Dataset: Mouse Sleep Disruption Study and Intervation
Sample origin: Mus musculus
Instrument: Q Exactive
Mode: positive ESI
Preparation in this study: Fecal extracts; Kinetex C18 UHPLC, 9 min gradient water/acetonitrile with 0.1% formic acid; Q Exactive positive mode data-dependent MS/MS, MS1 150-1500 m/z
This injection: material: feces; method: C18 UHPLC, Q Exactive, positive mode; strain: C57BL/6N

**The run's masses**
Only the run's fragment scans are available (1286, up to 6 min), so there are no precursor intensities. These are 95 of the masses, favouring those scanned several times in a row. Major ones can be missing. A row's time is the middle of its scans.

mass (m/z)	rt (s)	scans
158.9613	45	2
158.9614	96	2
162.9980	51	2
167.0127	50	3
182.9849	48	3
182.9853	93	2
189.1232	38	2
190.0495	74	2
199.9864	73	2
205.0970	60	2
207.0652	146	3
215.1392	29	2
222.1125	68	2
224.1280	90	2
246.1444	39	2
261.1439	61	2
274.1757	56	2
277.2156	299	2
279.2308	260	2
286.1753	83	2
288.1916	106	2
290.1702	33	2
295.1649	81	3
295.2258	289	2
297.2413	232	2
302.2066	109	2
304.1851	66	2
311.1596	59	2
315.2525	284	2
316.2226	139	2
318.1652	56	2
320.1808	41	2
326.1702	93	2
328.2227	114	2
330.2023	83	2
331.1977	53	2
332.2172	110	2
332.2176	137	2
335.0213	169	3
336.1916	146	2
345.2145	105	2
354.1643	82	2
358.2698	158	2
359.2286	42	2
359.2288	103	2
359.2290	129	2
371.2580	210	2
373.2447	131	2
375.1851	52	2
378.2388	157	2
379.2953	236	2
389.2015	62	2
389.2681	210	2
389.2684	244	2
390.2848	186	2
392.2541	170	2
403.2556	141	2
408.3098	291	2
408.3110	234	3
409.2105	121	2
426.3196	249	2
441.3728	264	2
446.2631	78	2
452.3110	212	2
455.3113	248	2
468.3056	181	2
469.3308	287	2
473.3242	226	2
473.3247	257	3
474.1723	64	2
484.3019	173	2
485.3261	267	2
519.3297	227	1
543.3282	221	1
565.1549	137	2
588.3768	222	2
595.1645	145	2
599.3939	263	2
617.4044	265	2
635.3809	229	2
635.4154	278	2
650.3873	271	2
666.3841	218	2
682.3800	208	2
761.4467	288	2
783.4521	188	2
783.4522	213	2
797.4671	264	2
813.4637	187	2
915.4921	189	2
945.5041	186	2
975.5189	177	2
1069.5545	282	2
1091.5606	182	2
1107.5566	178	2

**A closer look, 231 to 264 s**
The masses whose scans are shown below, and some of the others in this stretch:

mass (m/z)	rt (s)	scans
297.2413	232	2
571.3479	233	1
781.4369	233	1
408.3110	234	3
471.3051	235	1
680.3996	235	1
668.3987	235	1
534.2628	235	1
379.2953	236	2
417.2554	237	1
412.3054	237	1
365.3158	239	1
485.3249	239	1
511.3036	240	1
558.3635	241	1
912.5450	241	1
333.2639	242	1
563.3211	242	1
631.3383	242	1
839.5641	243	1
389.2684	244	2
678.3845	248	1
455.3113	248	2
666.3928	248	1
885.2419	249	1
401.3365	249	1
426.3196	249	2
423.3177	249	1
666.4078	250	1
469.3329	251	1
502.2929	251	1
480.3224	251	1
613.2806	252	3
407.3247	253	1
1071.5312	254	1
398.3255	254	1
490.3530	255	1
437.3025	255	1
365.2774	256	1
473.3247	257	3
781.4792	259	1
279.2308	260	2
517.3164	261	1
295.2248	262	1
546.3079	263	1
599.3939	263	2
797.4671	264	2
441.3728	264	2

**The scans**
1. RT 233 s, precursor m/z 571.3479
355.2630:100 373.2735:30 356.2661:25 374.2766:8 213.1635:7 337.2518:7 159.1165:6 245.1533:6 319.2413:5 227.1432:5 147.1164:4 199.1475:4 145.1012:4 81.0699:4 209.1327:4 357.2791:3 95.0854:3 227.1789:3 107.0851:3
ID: C30H51O10+; most likely C30H50O10 as [M+H]+. No structure assigned. Much of the strong signal is not assigned to this ion.

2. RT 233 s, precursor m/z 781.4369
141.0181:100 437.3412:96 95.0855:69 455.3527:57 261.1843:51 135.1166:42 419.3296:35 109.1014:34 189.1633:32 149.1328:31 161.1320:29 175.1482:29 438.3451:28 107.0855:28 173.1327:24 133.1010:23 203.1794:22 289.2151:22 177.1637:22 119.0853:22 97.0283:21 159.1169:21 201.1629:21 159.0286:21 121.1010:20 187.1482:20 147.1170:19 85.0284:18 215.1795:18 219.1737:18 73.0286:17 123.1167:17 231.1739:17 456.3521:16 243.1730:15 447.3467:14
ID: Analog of Cauloside C (CC1(C)CCC2(C(=O)O)CCC3(C)C(=CCC4C5(C)CCC(OC6OCC(O)C(O)C6OC6OC(CO)C(O)C(O)C6O)C(C)(CO)C5CCC43C)C2C1); mass difference +13.9793, +O -H2. 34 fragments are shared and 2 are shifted. Ion C41H65O14+, neutral C41H64O14. The link is tentative.
Peak formulas, by exact mass: 73.0286 C3H5O2+; 85.0284 C4H5O2+; 95.0855 C7H11+; 97.0283 C5H5O2+; 107.0855 C8H11+; 109.1014 C8H13+; 119.0853 C9H11+; 121.1010 C9H13+; 123.1167 C9H15+; 133.1010 C10H13+; 135.1166 C10H15+; 141.0181 C6H5O4+; 147.1170 C11H15+; 149.1328 C11H17+; 159.0286 C6H7O5+; 159.1169 C12H15+; 161.1320 C12H17+; 173.1327 C13H17+; 175.1482 C13H19+; 177.1637 C13H21+; 187.1482 C14H19+; 189.1633 C14H21+; 201.1629 C15H21+; 203.1794 C15H23+; 215.1795 C16H23+; 219.1737 C15H23O+; 437.3412 C30H45O2+; 455.3527 C30H47O3+

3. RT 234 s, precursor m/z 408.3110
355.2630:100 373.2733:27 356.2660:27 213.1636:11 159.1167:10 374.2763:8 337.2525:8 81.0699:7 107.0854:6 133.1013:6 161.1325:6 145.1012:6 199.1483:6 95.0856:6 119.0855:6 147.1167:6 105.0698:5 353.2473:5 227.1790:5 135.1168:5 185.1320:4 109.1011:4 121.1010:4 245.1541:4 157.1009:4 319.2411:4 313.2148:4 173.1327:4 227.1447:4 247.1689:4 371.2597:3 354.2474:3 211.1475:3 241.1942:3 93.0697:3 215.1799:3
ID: [M+NH4]+ of C24H38O4; a weak lead is 7alpha-hydroxy-3-oxo-5beta-cholan-24-oate, CC(CCC(=O)O)C1CCC2C3C(O)CC4CC(=O)CCC4(C)C3CCC12C or something close to it. (p = 0.69).
Peak formulas, by exact mass: 81.0699 C6H9+; 95.0856 C7H11+; 105.0698 C8H9+; 107.0854 C8H11+; 109.1011 C8H13+; 119.0855 C9H11+; 121.1010 C9H13+; 133.1013 C10H13+; 135.1168 C10H15+; 145.1012 C11H13+; 147.1167 C11H15+; 157.1009 C12H13+; 159.1167 C12H15+; 161.1325 C12H17+; 185.1320 C14H17+; 199.1483 C15H19+; 213.1636 C16H21+; 319.2411 C24H31+; 337.2525 C24H33O+; 355.2630 C24H35O2+; 373.2733 C24H37O3+

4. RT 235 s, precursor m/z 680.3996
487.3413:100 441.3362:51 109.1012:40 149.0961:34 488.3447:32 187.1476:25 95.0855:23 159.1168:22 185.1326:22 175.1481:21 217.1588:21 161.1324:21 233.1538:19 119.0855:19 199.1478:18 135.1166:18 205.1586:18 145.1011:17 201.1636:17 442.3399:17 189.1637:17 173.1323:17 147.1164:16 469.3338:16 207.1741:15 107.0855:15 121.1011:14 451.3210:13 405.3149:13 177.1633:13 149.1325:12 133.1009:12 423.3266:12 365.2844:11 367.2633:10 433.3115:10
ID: C36H58NO11+; most likely C36H54O11 as [M+NH4]+. No structure assigned. (p = 0.97).
Peak formulas, by exact mass: 95.0855 C7H11+; 107.0855 C8H11+; 109.1012 C8H13+; 119.0855 C9H11+; 121.1011 C9H13+; 133.1009 C10H13+; 135.1166 C10H15+; 145.1011 C11H13+; 147.1164 C11H15+; 149.0961 C10H13O+; 149.1325 C11H17+; 159.1168 C12H15+; 161.1324 C12H17+; 173.1323 C13H17+; 175.1481 C13H19+; 177.1633 C13H21+; 185.1326 C14H17+; 187.1476 C14H19+; 189.1637 C14H21+; 199.1478 C15H19+; 201.1636 C15H21+; 205.1586 C14H21O+; 207.1741 C14H23O+; 217.1588 C15H21O+; 233.1538 C15H21O2+; 365.2844 C26H37O+; 367.2633 C25H35O2+; 405.3149 C29H41O+; 423.3266 C29H43O2+; 441.3362 C29H45O3+; 451.3210 C30H43O3+; 487.3413 C30H47O5+

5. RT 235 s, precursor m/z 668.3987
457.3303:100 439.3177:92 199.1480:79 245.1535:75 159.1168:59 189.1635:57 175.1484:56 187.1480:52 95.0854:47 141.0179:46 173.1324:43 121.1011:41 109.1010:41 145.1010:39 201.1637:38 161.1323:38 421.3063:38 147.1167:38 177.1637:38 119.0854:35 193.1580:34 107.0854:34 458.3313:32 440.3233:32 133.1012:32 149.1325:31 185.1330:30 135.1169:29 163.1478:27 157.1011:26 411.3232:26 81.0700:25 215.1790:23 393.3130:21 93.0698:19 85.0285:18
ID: Best ion formula, uncertain: C35H58NO11+. (p = 0.59).
Peak formulas, by exact mass: 81.0700 C6H9+; 85.0285 C4H5O2+; 93.0698 C7H9+; 95.0854 C7H11+; 107.0854 C8H11+; 109.1010 C8H13+; 119.0854 C9H11+; 121.1011 C9H13+; 133.1012 C10H13+; 135.1169 C10H15+; 141.0179 C6H5O4+; 145.1010 C11H13+; 147.1167 C11H15+; 149.1325 C11H17+; 157.1011 C12H13+; 159.1168 C12H15+; 161.1323 C12H17+; 163.1478 C12H19+; 173.1324 C13H17+; 175.1484 C13H19+; 177.1637 C13H21+; 185.1330 C14H17+; 187.1480 C14H19+; 189.1635 C14H21+; 193.1580 C13H21O+; 199.1480 C15H19+; 201.1637 C15H21+; 215.1790 C16H23+; 245.1535 C16H21O2+; 393.3130 C28H41O+; 411.3232 C28H43O2+; 439.3177 C29H43O3+; 457.3303 C29H45O4+

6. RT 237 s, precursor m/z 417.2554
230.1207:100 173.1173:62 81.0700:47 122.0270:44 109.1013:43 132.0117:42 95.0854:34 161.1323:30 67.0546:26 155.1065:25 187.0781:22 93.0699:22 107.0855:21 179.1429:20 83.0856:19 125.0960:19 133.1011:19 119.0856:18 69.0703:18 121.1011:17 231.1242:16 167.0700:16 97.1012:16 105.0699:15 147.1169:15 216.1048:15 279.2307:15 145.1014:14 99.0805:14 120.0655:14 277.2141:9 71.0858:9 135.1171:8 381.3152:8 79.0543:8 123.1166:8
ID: By mass alone: 161.1323 C12H17+, 147.1169 C11H15+, 145.1014 C11H13+, 135.1171 C10H15+, 133.1011 C10H13+, 123.1166 C9H15+, 121.1011 C9H13+, 120.0655 C4H10NO3+, 119.0856 C9H11+, 109.1013 C8H13+, 107.0855 C8H11+, 105.0699 C8H9+, 97.1012 C7H13+, 95.0854 C7H11+, 93.0699 C7H9+, 83.0856 C6H11+, 81.0700 C6H9+, 79.0543 C6H7+, 71.0858 C5H11+, 69.0703 C5H9+, 67.0546 C5H7+. No confident formula. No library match.

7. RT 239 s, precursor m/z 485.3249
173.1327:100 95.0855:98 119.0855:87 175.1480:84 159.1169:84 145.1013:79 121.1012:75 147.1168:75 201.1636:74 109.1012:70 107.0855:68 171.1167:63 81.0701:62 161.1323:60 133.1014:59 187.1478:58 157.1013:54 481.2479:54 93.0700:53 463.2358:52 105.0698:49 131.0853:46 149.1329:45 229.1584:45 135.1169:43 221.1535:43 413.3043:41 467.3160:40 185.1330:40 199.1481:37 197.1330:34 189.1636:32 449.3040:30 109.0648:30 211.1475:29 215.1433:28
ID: Level 3: related to the [M+H-H2O]+ ion of enoxolone, CC1(C(=O)O)CCC2(C)CCC3(C)C(=CC(=O)C4C5(C)CCC(O)C(C)(C)C5CCC43C)C2C1, with +O2 (+31.9898 Da). 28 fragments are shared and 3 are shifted. That gives C30H45O5+. The scaffold is a hypothesis.
Peak formulas, by exact mass: 81.0701 C6H9+; 93.0700 C7H9+; 95.0855 C7H11+; 105.0698 C8H9+; 107.0855 C8H11+; 109.0648 C7H9O+; 109.1012 C8H13+; 119.0855 C9H11+; 121.1012 C9H13+; 131.0853 C10H11+; 133.1014 C10H13+; 135.1169 C10H15+; 145.1013 C11H13+; 147.1168 C11H15+; 149.1329 C11H17+; 157.1013 C12H13+; 159.1169 C12H15+; 161.1323 C12H17+; 171.1167 C13H15+; 173.1327 C13H17+; 175.1480 C13H19+; 185.1330 C14H17+; 187.1478 C14H19+; 189.1636 C14H21+; 199.1481 C15H19+; 201.1636 C15H21+; 221.1535 C14H21O2+; 467.3160 C30H43O4+

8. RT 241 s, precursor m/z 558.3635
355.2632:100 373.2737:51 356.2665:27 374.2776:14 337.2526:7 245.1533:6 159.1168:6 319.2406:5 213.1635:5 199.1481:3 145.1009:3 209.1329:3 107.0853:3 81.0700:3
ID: C29H52NO9+; most likely C29H48O9 as [M+NH4]+. No structure assigned. Much of the strong signal is not assigned to this ion.

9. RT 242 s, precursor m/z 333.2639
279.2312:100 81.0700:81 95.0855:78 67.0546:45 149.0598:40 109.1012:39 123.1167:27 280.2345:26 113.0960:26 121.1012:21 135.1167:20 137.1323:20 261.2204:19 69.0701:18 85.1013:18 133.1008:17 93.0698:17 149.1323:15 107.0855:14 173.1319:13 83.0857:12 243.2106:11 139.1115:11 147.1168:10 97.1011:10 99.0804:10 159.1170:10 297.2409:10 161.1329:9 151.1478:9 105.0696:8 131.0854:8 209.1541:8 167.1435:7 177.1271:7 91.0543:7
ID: [M+H]+ of C18H36O5; a weak lead is 9,10,11-trihydroxyoctadecanoic acid, CCCCCCCC(O)C(O)C(O)CCCCCCCC(=O)O or something close to it. A better scan would help confirm this. (p = 0.60).
Ranked candidates for C18H36O5 [M+H]+: 0.10 9,10,11-trihydroxyoctadecanoic acid, CCCCCCCC(O)C(O)C(O)CCCCCCCC(=O)O; 0.04 Isophloionolic acid, O=C(O)CCCCCCCC(O)C(O)CCCCCCCCO; 0.86 none of these
Peak formulas, by exact mass: 67.0546 C5H7+; 69.0701 C5H9+; 81.0700 C6H9+; 83.0857 C6H11+; 85.1013 C6H13+; 91.0543 C7H7+; 93.0698 C7H9+; 95.0855 C7H11+; 97.1011 C7H13+; 99.0804 C6H11O+; 105.0696 C8H9+; 107.0855 C8H11+; 109.1012 C8H13+; 113.0960 C7H13O+; 121.1012 C9H13+; 123.1167 C9H15+; 131.0854 C10H11+; 133.1008 C10H13+; 135.1167 C10H15+; 137.1323 C10H17+; 139.1115 C9H15O+; 147.1168 C11H15+; 149.1323 C11H17+; 151.1478 C11H19+; 159.1170 C12H15+; 161.1329 C12H17+; 167.1435 C11H19O+; 173.1319 C13H17+; 177.1271 C12H17O+; 243.2106 C18H27+; 261.2204 C18H29O+; 279.2312 C18H31O2+; 297.2409 C18H33O3+

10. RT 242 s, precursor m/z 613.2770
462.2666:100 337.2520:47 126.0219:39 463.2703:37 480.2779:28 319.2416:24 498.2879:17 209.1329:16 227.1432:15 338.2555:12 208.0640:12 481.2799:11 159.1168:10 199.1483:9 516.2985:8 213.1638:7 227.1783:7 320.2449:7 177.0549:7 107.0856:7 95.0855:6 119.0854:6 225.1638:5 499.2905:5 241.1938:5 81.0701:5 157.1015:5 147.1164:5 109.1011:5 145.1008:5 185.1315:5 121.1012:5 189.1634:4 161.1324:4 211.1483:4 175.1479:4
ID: [M+NH4]+ of C26H45NO10S2; a weak lead is 3-Sulfocholyltaurine, CC(CCC(=O)NCCS(=O)(=O)O)C1CCC2C3C(O)CC4CC(OS(=O)(=O)O)CCC4(C)C3CC(O)C12C or something close to it. (p = 0.52).
Ranked candidates for C26H45NO10S2 [M+NH4]+: 0.23 3-Sulfocholyltaurine, CC(CCC(=O)NCCS(=O)(=O)O)C1CCC2C3C(O)CC4CC(OS(=O)(=O)O)CCC4(C)C3CC(O)C12C; 0.14 CC(CCC(=O)NCCS(=O)(=O)O)C1CCC2C3C(OS(=O)(=O)O)CC4CC(O)CCC4(C)C3CC(O)C12C; 0.03 CC(CCC(=O)NCCS(=O)(=O)O)C1CCC2C3C(O)CC4CC(O)CCC4(C)C3CC(OS(=O)(=O)O)C12C (in silico); 0.60 none of these
Peak formulas, by exact mass: 81.0701 C6H9+; 95.0855 C7H11+; 107.0856 C8H11+; 109.1011 C8H13+; 119.0854 C9H11+; 121.1012 C9H13+; 126.0219 C2H8NO3S+; 145.1008 C11H13+; 147.1164 C11H15+; 157.1015 C12H13+; 159.1168 C12H15+; 161.1324 C12H17+; 177.0549 C10H9O3+; 185.1315 C14H17+; 189.1634 C14H21+; 199.1483 C15H19+; 208.0640 C7H14NO4S+; 211.1483 C16H19+; 213.1638 C16H21+; 225.1638 C17H21+; 227.1432 C16H19O+; 227.1783 C17H23+; 241.1938 C18H25+; 462.2666 C22H40NO9+; 516.2985 C26H46NO7S+

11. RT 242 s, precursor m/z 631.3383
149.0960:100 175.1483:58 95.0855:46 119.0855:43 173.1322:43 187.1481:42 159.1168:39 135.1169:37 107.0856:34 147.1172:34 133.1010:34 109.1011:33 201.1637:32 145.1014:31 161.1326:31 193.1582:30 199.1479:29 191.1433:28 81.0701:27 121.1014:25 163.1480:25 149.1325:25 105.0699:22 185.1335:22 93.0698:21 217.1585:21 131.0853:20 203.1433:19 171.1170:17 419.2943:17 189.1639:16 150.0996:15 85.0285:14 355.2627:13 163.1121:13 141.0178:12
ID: By mass alone: 173.1322 C13H17+, 171.1170 C13H15+, 163.1480 C12H19+, 163.1121 C11H15O+, 161.1326 C12H17+, 159.1168 C12H15+, 149.1325 C11H17+, 147.1172 C11H15+, 145.1014 C11H13+, 135.1169 C10H15+, 133.1010 C10H13+, 131.0853 C10H11+, 121.1014 C9H13+, 119.0855 C9H11+, 109.1011 C8H13+, 107.0856 C8H11+, 105.0699 C8H9+, 95.0855 C7H11+, 93.0698 C7H9+, 85.0285 C4H5O2+, 81.0701 C6H9+. Candidate ion formulas, none certain: C35H52O8P+, score 0.14. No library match.

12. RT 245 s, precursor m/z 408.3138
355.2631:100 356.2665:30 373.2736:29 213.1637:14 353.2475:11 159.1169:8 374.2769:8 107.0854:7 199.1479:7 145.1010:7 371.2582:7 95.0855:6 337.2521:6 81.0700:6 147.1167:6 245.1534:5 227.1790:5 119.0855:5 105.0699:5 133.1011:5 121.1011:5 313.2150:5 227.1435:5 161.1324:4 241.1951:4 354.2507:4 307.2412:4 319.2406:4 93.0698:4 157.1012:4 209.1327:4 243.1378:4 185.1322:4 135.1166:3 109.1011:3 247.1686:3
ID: [M+NH4]+ of C24H38O4; a weak lead is 7alpha-hydroxy-3-oxo-5beta-cholan-24-oate, CC(CCC(=O)O)C1CCC2C3C(O)CC4CC(=O)CCC4(C)C3CCC12C or something close to it. (p = 0.68).
Peak formulas, by exact mass: 81.0700 C6H9+; 95.0855 C7H11+; 105.0699 C8H9+; 107.0854 C8H11+; 119.0855 C9H11+; 121.1011 C9H13+; 133.1011 C10H13+; 145.1010 C11H13+; 147.1167 C11H15+; 159.1169 C12H15+; 161.1324 C12H17+; 199.1479 C15H19+; 213.1637 C16H21+; 307.2412 C23H31+; 313.2150 C21H29O2+; 319.2406 C24H31+; 337.2521 C24H33O+; 355.2631 C24H35O2+; 373.2736 C24H37O3+

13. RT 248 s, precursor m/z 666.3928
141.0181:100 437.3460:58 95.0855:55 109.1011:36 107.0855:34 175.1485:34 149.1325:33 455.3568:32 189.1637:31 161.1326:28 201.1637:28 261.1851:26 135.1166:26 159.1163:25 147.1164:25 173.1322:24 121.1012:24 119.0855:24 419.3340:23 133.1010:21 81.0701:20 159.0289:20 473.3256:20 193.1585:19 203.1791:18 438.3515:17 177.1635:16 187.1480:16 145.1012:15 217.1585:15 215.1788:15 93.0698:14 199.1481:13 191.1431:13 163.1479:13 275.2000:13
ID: By mass alone: 173.1322 C13H17+, 163.1479 C12H19+, 161.1326 C12H17+, 159.1163 C12H15+, 149.1325 C11H17+, 147.1164 C11H15+, 145.1012 C11H13+, 135.1166 C10H15+, 133.1010 C10H13+, 121.1012 C9H13+, 119.0855 C9H11+, 109.1011 C8H13+, 107.0855 C8H11+, 95.0855 C7H11+, 93.0698 C7H9+, 81.0701 C6H9+. No confident formula. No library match.

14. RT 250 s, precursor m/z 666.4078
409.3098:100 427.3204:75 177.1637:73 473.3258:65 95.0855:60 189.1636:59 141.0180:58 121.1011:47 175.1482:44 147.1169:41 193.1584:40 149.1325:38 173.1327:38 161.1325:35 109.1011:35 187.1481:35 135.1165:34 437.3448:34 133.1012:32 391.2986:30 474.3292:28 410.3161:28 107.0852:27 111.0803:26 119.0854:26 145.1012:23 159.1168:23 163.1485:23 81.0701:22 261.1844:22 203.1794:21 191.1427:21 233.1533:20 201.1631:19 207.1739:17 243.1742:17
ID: By mass alone: 173.1327 C13H17+, 163.1485 C12H19+, 161.1325 C12H17+, 159.1168 C12H15+, 149.1325 C11H17+, 147.1169 C11H15+, 145.1012 C11H13+, 135.1165 C10H15+, 133.1012 C10H13+, 121.1011 C9H13+, 119.0854 C9H11+, 109.1011 C8H13+, 107.0852 C8H11+, 95.0855 C7H11+, 81.0701 C6H9+. No confident formula. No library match.

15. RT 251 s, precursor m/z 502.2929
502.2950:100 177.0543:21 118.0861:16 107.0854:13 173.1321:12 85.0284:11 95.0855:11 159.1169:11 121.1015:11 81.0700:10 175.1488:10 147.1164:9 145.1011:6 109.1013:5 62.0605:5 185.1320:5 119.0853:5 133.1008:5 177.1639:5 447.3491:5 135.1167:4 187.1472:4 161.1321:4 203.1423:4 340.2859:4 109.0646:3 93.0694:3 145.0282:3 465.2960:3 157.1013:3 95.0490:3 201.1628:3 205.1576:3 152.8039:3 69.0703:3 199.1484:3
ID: Best ion formula, uncertain: C27H45NNaO4S+. This ion alone may not settle the call. (p = 0.76).
Peak formulas, by exact mass: 62.0605 C2H8NO+; 69.0703 C5H9+; 81.0700 C6H9+; 85.0284 C4H5O2+; 93.0694 C7H9+; 95.0490 C6H7O+; 95.0855 C7H11+; 107.0854 C8H11+; 109.0646 C7H9O+; 109.1013 C8H13+; 118.0861 C5H12NO2+; 119.0853 C9H11+; 121.1015 C9H13+; 133.1008 C10H13+; 135.1167 C10H15+; 145.0282 C9H5O2+; 145.1011 C11H13+; 147.1164 C11H15+; 157.1013 C12H13+; 159.1169 C12H15+; 161.1321 C12H17+; 173.1321 C13H17+; 175.1488 C13H19+; 177.0543 C10H9O3+; 177.1639 C13H21+; 185.1320 C14H17+; 187.1472 C14H19+; 199.1484 C15H19+; 201.1628 C15H21+; 203.1423 C14H19O+; 205.1576 C14H21O+; 340.2859 C20H38NO3+; 502.2950 C27H45NNaO4S+ (precursor)

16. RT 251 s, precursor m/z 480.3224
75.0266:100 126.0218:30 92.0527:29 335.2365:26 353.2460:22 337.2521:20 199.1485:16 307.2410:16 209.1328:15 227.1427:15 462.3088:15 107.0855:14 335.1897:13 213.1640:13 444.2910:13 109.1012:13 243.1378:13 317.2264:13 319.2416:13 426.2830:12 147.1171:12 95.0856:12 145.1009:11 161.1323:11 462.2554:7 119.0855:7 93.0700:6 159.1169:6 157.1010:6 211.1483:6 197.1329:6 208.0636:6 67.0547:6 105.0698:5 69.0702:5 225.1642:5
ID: By mass alone: 161.1323 C12H17+, 159.1169 C12H15+, 157.1010 C12H13+, 147.1171 C11H15+, 145.1009 C11H13+, 119.0855 C9H11+, 109.1012 C8H13+, 107.0855 C8H11+, 105.0698 C8H9+, 95.0856 C7H11+, 93.0700 C7H9+, 69.0702 C5H9+, 67.0547 C5H7+. No confident formula. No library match.

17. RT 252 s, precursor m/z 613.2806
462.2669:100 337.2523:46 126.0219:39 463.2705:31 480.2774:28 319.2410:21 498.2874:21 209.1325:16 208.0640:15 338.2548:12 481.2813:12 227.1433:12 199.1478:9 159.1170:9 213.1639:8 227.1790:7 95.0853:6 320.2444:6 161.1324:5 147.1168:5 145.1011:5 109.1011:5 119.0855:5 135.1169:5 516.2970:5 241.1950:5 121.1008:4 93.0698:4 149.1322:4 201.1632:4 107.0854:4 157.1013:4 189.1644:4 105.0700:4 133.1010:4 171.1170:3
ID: [M+NH4]+ of C26H45NO10S2; a weak lead is 3-Sulfocholyltaurine, CC(CCC(=O)NCCS(=O)(=O)O)C1CCC2C3C(O)CC4CC(OS(=O)(=O)O)CCC4(C)C3CC(O)C12C or something close to it. (p = 0.52). Class: Steroids and steroid derivatives.
Ranked candidates for C26H45NO10S2 [M+NH4]+: 0.24 3-Sulfocholyltaurine, CC(CCC(=O)NCCS(=O)(=O)O)C1CCC2C3C(O)CC4CC(OS(=O)(=O)O)CCC4(C)C3CC(O)C12C; 0.14 CC(CCC(=O)NCCS(=O)(=O)O)C1CCC2C3C(OS(=O)(=O)O)CC4CC(O)CCC4(C)C3CC(O)C12C; 0.03 CC(CCC(=O)NCCS(=O)(=O)O)C1CCC2C3C(O)CC4CC(O)CCC4(C)C3CC(OS(=O)(=O)O)C12C (in silico); 0.59 none of these
Peak formulas, by exact mass: 93.0698 C7H9+; 95.0853 C7H11+; 109.1011 C8H13+; 119.0855 C9H11+; 121.1008 C9H13+; 126.0219 C2H8NO3S+; 135.1169 C10H15+; 145.1011 C11H13+; 147.1168 C11H15+; 149.1322 C11H17+; 159.1170 C12H15+; 161.1324 C12H17+; 199.1478 C15H19+; 201.1632 C15H21+; 208.0640 C7H14NO4S+; 213.1639 C16H21+; 227.1433 C16H19O+; 227.1790 C17H23+; 241.1950 C18H25+; 462.2669 C22H40NO9+; 480.2774 C22H42NO10+; 516.2970 C26H46NO7S+

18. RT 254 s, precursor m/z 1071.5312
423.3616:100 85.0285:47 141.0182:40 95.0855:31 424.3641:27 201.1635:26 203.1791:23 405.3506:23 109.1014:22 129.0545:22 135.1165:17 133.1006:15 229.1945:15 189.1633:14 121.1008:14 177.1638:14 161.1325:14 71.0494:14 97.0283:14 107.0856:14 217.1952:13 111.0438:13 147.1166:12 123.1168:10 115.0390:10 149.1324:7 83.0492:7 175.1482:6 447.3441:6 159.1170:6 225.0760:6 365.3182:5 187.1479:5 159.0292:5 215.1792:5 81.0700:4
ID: By mass alone: 161.1325 C12H17+, 159.1170 C12H15+, 149.1324 C11H17+, 147.1166 C11H15+, 135.1165 C10H15+, 133.1006 C10H13+, 123.1168 C9H15+, 121.1008 C9H13+, 115.0390 C5H7O3+, 109.1014 C8H13+, 107.0856 C8H11+, 95.0855 C7H11+, 85.0285 C4H5O2+, 71.0494 C4H7O+. No confident formula. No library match.

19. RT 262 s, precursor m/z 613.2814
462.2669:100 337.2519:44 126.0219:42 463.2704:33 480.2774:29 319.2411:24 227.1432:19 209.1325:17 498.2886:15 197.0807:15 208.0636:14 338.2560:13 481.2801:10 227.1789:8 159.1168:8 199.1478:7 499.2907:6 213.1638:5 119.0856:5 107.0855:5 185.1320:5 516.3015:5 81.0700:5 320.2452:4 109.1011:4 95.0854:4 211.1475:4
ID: [M+NH4]+ of C26H45NO10S2; a weak lead is 3-Sulfocholyltaurine, CC(CCC(=O)NCCS(=O)(=O)O)C1CCC2C3C(O)CC4CC(OS(=O)(=O)O)CCC4(C)C3CC(O)C12C or something close to it. (p = 0.52).
Ranked candidates for C26H45NO10S2 [M+NH4]+: 0.24 3-Sulfocholyltaurine, CC(CCC(=O)NCCS(=O)(=O)O)C1CCC2C3C(O)CC4CC(OS(=O)(=O)O)CCC4(C)C3CC(O)C12C; 0.14 CC(CCC(=O)NCCS(=O)(=O)O)C1CCC2C3C(OS(=O)(=O)O)CC4CC(O)CCC4(C)C3CC(O)C12C; 0.03 CC(CCC(=O)NCCS(=O)(=O)O)C1CCC2C3C(O)CC4CC(O)CCC4(C)C3CC(OS(=O)(=O)O)C12C (in silico); 0.59 none of these
Peak formulas, by exact mass: 81.0700 C6H9+; 95.0854 C7H11+; 107.0855 C8H11+; 109.1011 C8H13+; 119.0856 C9H11+; 126.0219 C2H8NO3S+; 159.1168 C12H15+; 185.1320 C14H17+; 197.0807 C10H13O4+; 199.1478 C15H19+; 208.0636 C7H14NO4S+; 213.1638 C16H21+; 227.1432 C16H19O+; 227.1789 C17H23+; 462.2669 C22H40NO9+; 480.2774 C22H42NO10+; 498.2886 C23H48NO6S2+; 516.3015 C26H46NO7S+

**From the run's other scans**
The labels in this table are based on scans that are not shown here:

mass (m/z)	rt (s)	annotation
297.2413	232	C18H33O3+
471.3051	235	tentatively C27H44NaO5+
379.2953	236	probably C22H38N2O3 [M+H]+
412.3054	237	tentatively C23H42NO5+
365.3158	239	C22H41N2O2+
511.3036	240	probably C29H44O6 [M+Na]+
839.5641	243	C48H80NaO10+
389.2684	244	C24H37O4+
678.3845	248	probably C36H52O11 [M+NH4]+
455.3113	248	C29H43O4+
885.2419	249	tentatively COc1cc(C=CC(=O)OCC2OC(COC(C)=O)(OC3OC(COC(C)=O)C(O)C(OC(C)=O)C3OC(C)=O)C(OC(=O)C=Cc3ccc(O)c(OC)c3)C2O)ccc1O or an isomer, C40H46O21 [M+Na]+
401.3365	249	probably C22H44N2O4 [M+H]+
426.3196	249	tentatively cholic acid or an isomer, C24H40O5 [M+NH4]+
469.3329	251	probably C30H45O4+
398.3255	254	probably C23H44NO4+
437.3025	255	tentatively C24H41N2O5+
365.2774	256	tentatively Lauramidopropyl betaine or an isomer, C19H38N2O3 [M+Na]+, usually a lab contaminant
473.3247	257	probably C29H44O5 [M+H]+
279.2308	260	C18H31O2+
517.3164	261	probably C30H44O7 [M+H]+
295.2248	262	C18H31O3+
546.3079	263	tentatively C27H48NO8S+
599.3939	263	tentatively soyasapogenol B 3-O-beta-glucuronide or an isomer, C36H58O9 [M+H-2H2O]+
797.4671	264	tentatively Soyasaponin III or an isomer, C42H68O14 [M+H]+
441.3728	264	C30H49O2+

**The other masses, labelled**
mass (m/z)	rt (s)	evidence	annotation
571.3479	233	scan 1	probably C30H50O10 [M+H]+ (the spectrum may be mixed)
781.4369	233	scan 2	C41H65O14+
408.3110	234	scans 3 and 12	tentatively 7alpha-hydroxy-3-oxo-5beta-cholan-24-oate or an isomer, C24H38O4 [M+NH4]+
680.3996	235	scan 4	probably C36H54O11 [M+NH4]+
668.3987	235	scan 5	tentatively C35H58NO11+
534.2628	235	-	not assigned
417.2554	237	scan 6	not assigned
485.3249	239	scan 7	C30H45O5+
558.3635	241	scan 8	probably C29H48O9 [M+NH4]+ (the spectrum may be mixed)
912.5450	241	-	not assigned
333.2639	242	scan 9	tentatively 9,10,11-trihydroxyoctadecanoic acid or an isomer, C18H36O5 [M+H]+
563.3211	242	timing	probably [M+Na]+ of the molecule that gives 558.3635 (C29H48O9)
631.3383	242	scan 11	not assigned
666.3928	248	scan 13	not assigned
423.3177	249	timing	probably [M+Na]+ of the molecule that gives 401.3365 (C22H44N2O4)
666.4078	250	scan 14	not assigned
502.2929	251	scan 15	tentatively C27H45NNaO4S+
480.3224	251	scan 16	not assigned
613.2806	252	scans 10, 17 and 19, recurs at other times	tentatively 3-Sulfocholyltaurine or an isomer, C26H45NO10S2 [M+NH4]+ (perhaps background, or a peak's tail)
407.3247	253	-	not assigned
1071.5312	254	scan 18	not assigned
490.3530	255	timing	probably [M+NH4]+ of the molecule that gives 473.3247 (C29H44O5)
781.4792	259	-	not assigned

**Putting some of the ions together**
- At 241 s, 2 masses probably come from one molecule, C29H48O9: 558.3635 [M+NH4]+ and 563.3211 [M+Na]+.
- At 249 s, 2 masses probably come from one molecule, C22H44N2O4: 401.3365 [M+H]+ and 423.3177 [M+Na]+.
- At 257 s, 2 masses probably come from one molecule, C29H44O5: 473.3247 [M+H]+ and 490.3530 [M+NH4]+.